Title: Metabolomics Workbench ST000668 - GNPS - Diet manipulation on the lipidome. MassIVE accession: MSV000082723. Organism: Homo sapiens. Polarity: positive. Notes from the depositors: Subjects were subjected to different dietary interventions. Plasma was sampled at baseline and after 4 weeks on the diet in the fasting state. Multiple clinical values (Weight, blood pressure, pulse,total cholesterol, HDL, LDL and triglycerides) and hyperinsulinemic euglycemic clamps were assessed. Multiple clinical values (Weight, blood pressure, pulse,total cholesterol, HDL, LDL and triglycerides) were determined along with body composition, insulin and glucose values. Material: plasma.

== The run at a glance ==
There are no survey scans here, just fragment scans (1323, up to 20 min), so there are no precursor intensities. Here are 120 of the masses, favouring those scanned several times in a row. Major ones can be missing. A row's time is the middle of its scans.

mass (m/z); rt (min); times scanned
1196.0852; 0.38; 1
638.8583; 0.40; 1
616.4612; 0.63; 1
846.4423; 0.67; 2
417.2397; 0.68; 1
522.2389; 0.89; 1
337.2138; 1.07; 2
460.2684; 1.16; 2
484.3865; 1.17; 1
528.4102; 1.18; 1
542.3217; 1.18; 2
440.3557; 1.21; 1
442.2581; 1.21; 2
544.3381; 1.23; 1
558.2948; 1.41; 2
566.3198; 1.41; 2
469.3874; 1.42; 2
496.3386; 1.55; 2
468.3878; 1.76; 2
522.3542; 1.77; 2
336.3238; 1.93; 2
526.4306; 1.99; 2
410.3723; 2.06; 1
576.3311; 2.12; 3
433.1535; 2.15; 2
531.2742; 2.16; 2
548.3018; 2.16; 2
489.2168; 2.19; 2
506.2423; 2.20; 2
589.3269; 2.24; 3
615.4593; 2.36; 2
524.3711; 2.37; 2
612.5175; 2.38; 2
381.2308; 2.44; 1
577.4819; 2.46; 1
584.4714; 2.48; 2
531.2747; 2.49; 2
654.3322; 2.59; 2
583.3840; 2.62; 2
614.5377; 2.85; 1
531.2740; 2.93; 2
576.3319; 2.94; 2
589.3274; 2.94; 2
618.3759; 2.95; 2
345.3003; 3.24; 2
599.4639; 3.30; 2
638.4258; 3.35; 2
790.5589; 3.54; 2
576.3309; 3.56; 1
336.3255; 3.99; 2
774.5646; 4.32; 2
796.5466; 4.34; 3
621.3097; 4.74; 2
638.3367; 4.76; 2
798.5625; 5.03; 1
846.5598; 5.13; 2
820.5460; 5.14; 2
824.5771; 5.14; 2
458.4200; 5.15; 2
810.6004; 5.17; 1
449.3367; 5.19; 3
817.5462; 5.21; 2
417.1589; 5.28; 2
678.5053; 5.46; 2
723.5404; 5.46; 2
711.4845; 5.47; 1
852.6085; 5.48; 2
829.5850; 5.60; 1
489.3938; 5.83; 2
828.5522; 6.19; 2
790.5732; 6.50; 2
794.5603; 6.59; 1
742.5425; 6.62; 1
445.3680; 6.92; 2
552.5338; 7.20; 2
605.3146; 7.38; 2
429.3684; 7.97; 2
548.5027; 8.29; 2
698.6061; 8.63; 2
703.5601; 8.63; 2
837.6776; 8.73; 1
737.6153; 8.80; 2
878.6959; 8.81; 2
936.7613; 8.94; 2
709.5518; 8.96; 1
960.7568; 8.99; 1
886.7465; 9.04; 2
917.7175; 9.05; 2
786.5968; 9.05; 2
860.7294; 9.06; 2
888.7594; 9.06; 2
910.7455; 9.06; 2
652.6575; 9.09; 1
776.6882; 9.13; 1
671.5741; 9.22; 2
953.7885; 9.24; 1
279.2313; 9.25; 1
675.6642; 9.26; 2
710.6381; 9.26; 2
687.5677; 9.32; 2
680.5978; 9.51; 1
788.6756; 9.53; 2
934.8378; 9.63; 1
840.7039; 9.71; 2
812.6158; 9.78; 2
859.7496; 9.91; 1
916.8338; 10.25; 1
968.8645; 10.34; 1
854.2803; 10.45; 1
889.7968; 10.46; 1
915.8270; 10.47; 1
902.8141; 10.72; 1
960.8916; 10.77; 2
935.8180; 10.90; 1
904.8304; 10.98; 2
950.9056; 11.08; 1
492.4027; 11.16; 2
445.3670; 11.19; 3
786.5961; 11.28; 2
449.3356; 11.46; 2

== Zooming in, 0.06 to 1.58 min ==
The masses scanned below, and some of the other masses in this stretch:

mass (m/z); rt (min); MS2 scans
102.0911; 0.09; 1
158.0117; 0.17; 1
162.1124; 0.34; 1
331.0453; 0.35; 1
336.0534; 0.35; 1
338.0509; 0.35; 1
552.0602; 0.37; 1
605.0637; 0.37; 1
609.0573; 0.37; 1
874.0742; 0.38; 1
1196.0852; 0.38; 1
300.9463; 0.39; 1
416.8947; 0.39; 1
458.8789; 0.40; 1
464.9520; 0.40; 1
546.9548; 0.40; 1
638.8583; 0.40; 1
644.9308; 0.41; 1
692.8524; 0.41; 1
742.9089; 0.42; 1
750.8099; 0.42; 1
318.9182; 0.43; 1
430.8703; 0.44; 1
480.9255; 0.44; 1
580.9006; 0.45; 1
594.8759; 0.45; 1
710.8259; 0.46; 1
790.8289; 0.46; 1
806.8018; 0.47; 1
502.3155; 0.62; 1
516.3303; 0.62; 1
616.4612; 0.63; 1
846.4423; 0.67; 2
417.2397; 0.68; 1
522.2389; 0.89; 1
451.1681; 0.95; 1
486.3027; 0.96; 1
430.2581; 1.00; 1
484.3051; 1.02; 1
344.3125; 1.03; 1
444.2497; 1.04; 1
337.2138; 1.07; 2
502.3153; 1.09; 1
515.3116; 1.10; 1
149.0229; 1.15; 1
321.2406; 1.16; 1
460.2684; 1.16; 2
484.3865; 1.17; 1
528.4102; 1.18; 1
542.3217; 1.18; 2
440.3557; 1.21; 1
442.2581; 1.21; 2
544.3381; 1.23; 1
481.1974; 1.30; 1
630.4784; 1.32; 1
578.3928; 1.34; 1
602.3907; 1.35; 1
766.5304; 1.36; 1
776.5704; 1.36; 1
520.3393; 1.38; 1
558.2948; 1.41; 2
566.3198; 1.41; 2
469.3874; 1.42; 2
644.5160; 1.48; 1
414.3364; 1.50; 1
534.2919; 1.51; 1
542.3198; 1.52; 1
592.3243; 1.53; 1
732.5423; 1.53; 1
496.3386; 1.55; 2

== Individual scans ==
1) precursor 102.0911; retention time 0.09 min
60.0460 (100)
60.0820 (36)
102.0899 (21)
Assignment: Ion formula probably C5H12NO+. Some main peaks are unassigned, so the spectrum may be mixed.

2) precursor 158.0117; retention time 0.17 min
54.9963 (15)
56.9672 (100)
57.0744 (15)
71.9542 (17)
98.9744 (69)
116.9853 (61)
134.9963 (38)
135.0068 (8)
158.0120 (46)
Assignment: Likely inorganic or metal-containing ion. (p = 0.80)

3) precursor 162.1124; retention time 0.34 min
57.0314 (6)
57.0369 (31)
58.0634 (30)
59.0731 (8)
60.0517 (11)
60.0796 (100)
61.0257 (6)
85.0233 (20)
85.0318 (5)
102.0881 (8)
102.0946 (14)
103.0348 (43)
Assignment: The ion is C7H16NO3+.

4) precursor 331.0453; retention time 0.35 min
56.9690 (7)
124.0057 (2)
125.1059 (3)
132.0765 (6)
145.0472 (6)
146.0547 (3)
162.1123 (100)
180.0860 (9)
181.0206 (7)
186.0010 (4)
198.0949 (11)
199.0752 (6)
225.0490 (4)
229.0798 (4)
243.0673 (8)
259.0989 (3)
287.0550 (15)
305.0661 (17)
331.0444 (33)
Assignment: Precursor loses CO2 to 287.0550. Formula: undetermined. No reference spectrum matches.

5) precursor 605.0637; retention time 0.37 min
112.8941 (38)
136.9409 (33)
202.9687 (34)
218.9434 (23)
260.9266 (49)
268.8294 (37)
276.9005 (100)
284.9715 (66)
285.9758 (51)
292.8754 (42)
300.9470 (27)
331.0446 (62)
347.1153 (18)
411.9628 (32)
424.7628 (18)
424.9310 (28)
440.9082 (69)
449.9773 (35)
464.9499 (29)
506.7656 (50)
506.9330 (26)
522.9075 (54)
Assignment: Likely inorganic or metal-containing ion. (p = 0.80)

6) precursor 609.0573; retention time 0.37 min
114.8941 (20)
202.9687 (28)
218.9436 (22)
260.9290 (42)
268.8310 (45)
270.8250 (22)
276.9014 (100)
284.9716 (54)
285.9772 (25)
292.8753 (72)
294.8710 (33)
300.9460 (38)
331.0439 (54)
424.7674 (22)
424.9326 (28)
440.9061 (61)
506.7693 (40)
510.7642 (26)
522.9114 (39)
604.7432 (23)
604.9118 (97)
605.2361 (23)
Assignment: Likely inorganic or metal-containing ion. (p = 0.80)

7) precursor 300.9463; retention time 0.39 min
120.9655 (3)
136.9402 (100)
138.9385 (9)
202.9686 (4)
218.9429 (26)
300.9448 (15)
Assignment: Likely inorganic or metal-containing ion. (p = 0.80)

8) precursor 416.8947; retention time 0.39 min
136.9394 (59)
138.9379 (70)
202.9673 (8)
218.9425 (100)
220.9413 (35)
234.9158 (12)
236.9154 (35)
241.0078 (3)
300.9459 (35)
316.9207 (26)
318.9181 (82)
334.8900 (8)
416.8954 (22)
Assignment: Likely inorganic or metal-containing ion. (p = 0.80)

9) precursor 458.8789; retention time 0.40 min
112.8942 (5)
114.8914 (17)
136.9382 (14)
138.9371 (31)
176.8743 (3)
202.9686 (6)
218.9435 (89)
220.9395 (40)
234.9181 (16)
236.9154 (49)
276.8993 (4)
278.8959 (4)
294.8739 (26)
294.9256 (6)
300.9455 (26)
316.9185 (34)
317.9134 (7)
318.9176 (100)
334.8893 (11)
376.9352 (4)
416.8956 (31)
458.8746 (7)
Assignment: Likely inorganic or metal-containing ion. (p = 0.65)

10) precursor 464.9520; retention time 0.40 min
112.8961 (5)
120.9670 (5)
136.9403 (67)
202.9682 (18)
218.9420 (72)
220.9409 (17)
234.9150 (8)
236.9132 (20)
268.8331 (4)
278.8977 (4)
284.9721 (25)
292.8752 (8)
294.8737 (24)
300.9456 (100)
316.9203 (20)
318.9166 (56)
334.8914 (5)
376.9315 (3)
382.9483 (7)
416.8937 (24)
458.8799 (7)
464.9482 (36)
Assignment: Likely inorganic or metal-containing ion. (p = 0.80)

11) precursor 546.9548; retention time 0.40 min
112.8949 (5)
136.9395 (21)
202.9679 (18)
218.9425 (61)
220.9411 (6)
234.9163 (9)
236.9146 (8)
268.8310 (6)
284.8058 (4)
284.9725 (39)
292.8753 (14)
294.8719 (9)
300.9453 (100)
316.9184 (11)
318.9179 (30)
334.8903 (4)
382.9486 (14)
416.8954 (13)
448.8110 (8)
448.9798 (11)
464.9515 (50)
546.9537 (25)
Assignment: Likely inorganic or metal-containing ion. (p = 0.80)

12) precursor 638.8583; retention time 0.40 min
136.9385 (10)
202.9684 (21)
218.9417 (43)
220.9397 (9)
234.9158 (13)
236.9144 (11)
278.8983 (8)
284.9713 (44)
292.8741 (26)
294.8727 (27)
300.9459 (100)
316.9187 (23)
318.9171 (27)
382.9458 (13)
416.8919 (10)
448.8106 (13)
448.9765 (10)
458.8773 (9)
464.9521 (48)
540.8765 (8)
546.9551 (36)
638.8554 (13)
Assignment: Likely inorganic or metal-containing ion. (p = 0.80)

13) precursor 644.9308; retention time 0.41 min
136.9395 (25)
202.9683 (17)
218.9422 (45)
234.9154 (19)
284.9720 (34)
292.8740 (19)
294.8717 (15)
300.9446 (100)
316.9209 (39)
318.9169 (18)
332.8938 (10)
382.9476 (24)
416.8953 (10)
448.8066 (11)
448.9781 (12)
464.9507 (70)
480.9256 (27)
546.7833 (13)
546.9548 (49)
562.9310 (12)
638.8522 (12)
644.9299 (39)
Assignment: Likely inorganic or metal-containing ion. (p = 0.80)

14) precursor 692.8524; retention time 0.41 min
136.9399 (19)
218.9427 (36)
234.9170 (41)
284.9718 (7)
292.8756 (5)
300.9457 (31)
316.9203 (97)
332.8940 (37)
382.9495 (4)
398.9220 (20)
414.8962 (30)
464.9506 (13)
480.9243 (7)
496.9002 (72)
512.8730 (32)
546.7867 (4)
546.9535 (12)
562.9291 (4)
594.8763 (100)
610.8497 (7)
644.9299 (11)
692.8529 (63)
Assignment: Likely inorganic or metal-containing ion. (p = 0.80)

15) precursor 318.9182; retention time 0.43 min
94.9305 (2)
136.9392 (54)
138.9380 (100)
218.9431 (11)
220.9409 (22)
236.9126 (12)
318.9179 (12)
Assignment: Likely inorganic or metal-containing ion. (p = 0.80)

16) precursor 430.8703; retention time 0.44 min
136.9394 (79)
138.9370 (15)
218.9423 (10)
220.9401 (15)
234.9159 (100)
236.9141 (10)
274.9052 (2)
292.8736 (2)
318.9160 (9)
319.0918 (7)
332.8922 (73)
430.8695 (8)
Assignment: Likely inorganic or metal-containing ion. A better scan would help confirm this. (p = 0.78)

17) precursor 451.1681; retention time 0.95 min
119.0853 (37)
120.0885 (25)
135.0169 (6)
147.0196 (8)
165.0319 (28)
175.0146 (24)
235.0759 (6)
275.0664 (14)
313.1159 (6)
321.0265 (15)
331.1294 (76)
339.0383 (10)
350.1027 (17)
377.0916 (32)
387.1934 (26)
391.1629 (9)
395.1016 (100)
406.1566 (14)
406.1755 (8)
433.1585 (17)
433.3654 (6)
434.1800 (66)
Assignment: Precursor loses H2O to 433.1585. By mass alone: 119.0853 C9H11+. Formula: undetermined. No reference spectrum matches.

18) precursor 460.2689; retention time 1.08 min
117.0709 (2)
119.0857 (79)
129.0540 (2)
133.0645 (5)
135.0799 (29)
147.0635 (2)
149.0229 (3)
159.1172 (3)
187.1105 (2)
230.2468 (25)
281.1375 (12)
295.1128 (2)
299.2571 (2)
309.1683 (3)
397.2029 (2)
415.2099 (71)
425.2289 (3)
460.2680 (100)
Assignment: Ion formula probably C26H38NO6+. (p = 0.59).
Assigned peaks: 460.2680 C26H38NO6+ precursor; 415.2099 C24H31O6+ (loss of C2H7N); 281.1375 C15H21O5+ (loss of C11H17NO); 230.2468 C14H32NO+; 135.0799 C9H11O+; 133.0645 C9H9O+; 119.0857 C9H11+

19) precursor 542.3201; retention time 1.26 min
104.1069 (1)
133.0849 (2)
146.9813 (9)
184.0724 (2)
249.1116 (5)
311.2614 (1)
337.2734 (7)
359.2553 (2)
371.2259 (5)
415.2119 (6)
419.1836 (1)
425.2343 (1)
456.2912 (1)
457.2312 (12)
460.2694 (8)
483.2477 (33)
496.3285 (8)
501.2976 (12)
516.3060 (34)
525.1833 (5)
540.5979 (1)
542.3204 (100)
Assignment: Likely formula C26H50NO7P ([M+Na]+, ion C26H50NNaO7P+). (p = 0.89). Likely class: Glycerophospholipids.
Assigned peaks: 542.3204 C26H50NNaO7P+ precursor; 501.2976 C26H46O7P+; 483.2477 C23H41NaO7P+ (loss of C3H9N); 457.2312 C21H39NaO7P+ (loss of C5H11N); 359.2553 C21H36NaO3+ (loss of C5H14NO4P); 337.2734 C21H37O3+; 249.1116 C14H17O4+; 146.9813 C2H5NaO4P+

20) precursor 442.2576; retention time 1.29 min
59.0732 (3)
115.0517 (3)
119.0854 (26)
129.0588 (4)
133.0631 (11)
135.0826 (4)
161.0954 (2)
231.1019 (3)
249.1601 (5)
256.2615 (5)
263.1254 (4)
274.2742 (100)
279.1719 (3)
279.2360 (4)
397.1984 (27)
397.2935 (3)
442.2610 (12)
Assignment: Ion formula probably C26H36NO5+. Another ion of the same compound would help confirm this. Some main peaks are unassigned, so the spectrum may be mixed.

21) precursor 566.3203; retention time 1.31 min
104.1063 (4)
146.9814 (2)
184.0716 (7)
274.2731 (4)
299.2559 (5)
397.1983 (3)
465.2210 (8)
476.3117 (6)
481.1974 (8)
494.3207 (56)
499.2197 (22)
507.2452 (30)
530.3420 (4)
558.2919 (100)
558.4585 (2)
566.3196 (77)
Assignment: The ion is C28H50NNaO7P+.

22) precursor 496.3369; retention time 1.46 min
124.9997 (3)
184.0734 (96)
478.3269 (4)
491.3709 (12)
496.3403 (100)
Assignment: Ion formula probably C24H51NO7P+. (p = 0.81).
Assigned peaks: 496.3403 C24H51NO7P+ precursor; 478.3269 C24H49NO6P+ (loss of H2O); 184.0734 C5H15NO4P+

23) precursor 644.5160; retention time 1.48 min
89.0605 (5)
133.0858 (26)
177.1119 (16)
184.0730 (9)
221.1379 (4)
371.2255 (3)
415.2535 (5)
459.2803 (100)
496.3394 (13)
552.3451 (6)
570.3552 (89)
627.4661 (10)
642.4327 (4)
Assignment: By mass alone: 133.0858 C6H13O3+, 89.0605 C4H9O2+. Formula: undetermined. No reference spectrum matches.

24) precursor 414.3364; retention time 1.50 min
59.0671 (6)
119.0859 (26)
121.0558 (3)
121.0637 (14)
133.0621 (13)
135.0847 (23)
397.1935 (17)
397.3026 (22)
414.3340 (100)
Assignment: The ion is C27H44NO2+.

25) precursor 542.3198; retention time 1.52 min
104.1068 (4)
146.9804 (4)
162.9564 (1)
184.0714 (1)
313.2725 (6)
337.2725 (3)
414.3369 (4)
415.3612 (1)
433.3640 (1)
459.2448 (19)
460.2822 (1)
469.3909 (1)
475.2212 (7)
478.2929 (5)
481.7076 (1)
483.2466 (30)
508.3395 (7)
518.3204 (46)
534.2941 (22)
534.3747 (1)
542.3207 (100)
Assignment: Ion formula probably C26H50NNaO7P+.

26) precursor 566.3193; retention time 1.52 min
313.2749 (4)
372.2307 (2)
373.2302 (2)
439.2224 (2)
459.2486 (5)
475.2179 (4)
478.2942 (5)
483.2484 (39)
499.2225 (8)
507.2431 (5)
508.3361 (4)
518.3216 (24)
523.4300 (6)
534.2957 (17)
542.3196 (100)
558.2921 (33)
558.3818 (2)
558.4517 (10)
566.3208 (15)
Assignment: The ion is C28H50NNaO7P+.

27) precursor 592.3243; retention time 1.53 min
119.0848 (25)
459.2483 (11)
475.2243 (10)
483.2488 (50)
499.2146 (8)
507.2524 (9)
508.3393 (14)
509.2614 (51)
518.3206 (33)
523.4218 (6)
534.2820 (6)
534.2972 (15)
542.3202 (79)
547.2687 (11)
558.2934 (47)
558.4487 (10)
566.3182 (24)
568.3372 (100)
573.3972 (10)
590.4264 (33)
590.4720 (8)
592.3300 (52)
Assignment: Precursor loses C2H7N to 547.2687. By mass alone: 119.0848 C9H11+. Formula: undetermined. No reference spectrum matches.

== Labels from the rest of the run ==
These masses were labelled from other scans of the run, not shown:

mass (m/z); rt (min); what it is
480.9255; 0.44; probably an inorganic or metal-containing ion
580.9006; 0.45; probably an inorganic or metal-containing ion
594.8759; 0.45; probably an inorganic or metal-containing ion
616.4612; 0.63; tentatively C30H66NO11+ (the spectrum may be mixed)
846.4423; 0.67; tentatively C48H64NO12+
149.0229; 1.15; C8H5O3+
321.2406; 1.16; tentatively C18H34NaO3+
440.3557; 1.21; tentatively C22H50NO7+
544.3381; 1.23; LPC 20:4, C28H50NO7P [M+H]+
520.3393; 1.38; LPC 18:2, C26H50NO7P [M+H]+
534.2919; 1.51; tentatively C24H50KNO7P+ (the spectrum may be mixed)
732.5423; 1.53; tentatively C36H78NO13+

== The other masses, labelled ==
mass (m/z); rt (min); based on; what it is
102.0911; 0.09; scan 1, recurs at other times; tentatively C5H12NO+ (the spectrum may be mixed) (perhaps background, or a peak's tail)
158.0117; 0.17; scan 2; probably an inorganic or metal-containing ion
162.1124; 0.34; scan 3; probably C7H16NO3+
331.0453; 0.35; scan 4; unknown
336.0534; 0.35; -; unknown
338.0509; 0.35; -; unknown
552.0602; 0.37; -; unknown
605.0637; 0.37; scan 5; probably an inorganic or metal-containing ion
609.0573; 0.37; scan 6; probably an inorganic or metal-containing ion
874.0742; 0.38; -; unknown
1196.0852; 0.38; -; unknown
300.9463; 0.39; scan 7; probably an inorganic or metal-containing ion
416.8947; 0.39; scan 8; probably an inorganic or metal-containing ion
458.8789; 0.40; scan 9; probably an inorganic or metal-containing ion
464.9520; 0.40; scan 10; probably an inorganic or metal-containing ion
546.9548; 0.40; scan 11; probably an inorganic or metal-containing ion
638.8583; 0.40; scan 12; probably an inorganic or metal-containing ion
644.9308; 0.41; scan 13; probably an inorganic or metal-containing ion
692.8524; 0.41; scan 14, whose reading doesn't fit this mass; unknown
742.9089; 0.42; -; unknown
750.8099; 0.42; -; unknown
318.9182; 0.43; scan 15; probably an inorganic or metal-containing ion
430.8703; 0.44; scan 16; probably an inorganic or metal-containing ion
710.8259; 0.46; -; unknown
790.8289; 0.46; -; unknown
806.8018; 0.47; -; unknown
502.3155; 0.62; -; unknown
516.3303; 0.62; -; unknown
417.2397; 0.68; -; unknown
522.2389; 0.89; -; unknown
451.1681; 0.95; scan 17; unknown
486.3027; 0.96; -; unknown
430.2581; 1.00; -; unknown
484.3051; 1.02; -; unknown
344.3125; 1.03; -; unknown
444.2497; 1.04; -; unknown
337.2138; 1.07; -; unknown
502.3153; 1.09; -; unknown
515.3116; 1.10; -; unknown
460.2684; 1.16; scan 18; tentatively C26H38NO6+
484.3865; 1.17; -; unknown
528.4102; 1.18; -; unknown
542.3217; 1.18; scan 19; probably C26H50NO7P [M+Na]+
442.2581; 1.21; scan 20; tentatively C26H36NO5+ (the spectrum may be mixed)
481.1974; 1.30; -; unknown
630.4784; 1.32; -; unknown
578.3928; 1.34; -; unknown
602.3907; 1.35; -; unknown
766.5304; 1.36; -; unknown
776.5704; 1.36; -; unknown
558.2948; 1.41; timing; probably [M+K]+ of the molecule that gives 520.3393 (LPC 18:2)
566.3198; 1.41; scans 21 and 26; probably C28H50NNaO7P+
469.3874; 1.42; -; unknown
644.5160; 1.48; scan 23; unknown
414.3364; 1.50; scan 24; probably C27H44NO2+
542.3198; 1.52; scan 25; tentatively C26H50NNaO7P+
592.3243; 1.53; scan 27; unknown
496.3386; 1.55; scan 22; tentatively C24H51NO7P+

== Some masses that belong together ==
- At 1.38 min, 2 masses probably come from one molecule, LPC 18:2 (C26H50NO7P): 520.3393 [M+H]+ and 558.2948 [M+K]+.